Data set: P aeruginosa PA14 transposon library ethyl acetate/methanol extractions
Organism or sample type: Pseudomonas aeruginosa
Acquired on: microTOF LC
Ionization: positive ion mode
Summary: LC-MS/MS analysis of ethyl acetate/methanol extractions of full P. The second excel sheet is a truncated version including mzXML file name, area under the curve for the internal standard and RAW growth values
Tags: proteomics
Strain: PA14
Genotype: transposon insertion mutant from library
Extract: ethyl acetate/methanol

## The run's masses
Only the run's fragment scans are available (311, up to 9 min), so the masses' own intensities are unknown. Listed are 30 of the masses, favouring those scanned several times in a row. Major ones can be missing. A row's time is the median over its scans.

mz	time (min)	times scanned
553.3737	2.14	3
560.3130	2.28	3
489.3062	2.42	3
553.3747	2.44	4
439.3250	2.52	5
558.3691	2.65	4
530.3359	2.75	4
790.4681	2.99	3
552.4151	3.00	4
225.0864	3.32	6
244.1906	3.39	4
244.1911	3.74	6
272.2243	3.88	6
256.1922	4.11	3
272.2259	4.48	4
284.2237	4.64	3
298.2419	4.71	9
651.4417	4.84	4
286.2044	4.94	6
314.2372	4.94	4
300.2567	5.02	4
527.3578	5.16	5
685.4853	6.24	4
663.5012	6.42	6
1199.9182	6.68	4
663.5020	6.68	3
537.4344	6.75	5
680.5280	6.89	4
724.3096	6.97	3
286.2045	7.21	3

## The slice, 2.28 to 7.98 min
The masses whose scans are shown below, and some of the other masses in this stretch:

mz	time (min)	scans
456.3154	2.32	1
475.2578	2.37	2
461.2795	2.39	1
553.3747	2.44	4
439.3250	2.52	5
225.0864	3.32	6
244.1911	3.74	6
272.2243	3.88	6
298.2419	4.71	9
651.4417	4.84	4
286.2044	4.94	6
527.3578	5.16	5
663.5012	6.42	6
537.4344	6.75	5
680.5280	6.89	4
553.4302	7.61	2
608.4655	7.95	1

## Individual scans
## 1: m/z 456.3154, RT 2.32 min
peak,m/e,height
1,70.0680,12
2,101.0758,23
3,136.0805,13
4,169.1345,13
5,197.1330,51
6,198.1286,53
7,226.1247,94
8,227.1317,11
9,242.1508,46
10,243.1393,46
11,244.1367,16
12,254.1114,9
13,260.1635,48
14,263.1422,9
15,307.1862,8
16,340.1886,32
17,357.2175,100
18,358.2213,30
Ion formula probably C22H42N5O5+. Another ion of the same compound would help confirm this.
Assigned peaks:
- 169.1345 C9H17N2O+
- 197.1330 C15H17+
- 198.1286 C14H16N+
- 226.1247 C15H16NO+
- 227.1317 C13H15N4+
- 242.1508 C11H20N3O3+
- 243.1393 C16H19O2+
- 254.1114 C11H16N3O4+
- 340.1886 C16H26N3O5+

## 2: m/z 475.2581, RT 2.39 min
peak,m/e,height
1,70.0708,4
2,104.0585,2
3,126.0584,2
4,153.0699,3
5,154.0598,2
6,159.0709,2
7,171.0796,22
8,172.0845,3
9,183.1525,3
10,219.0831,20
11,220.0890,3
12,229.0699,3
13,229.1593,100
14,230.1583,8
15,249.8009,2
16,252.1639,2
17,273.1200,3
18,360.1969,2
The ion is C24H35N4O6+. Likely class: Polypeptides. This scan alone may not settle the call.
Assigned peaks:
- 171.0796 C12H11O+
- 229.1593 C16H21O+

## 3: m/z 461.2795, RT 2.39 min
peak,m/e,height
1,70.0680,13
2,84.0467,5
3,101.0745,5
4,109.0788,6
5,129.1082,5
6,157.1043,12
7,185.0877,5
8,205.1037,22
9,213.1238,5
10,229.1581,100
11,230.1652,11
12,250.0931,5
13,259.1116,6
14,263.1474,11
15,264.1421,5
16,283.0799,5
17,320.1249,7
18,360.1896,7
C22H38N4NaO5+; most likely C22H38N4O5 as [M+Na]+. No structure assigned. Another ion of the same compound would help confirm this.
Assigned peaks:
- 157.1043 C4H14N4NaO+
- 205.1037 C8H14N4NaO+
- 320.1249 C13H19N3NaO5+

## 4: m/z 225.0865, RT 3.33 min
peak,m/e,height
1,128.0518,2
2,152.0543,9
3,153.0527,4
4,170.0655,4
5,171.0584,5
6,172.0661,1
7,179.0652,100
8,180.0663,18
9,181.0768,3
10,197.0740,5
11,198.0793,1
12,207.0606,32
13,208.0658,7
Ion formula probably C13H10N3O+. What was isolated is the M+1 isotope of that ion.

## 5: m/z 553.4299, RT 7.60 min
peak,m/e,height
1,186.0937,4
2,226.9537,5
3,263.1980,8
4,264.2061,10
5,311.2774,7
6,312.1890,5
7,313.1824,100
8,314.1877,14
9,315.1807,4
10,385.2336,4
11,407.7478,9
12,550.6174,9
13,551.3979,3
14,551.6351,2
Ion formula probably C34H58NaO4+. This scan alone may not settle the call. Some main peaks are unassigned, so the spectrum may be mixed.

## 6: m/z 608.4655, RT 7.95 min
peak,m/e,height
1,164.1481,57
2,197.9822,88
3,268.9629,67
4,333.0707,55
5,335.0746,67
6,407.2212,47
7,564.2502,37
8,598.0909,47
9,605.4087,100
Ion formula probably C32H67NO7P+.

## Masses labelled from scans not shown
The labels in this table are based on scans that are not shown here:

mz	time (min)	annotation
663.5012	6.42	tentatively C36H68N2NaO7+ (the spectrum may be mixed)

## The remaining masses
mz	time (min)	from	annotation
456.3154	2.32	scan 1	tentatively C22H42N5O5+
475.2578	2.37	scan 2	probably C24H35N4O6+
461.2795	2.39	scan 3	probably C22H38N4O5 [M+Na]+
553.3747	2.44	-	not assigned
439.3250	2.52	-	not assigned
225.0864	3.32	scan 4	perhaps an isotope peak of C13H10N3O+
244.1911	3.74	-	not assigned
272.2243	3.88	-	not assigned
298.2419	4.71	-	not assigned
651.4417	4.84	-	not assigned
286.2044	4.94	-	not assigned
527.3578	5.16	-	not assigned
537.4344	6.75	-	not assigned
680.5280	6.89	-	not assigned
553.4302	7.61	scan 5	tentatively C34H58NaO4+ (the spectrum may be mixed)
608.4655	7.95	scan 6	tentatively C32H67NO7P+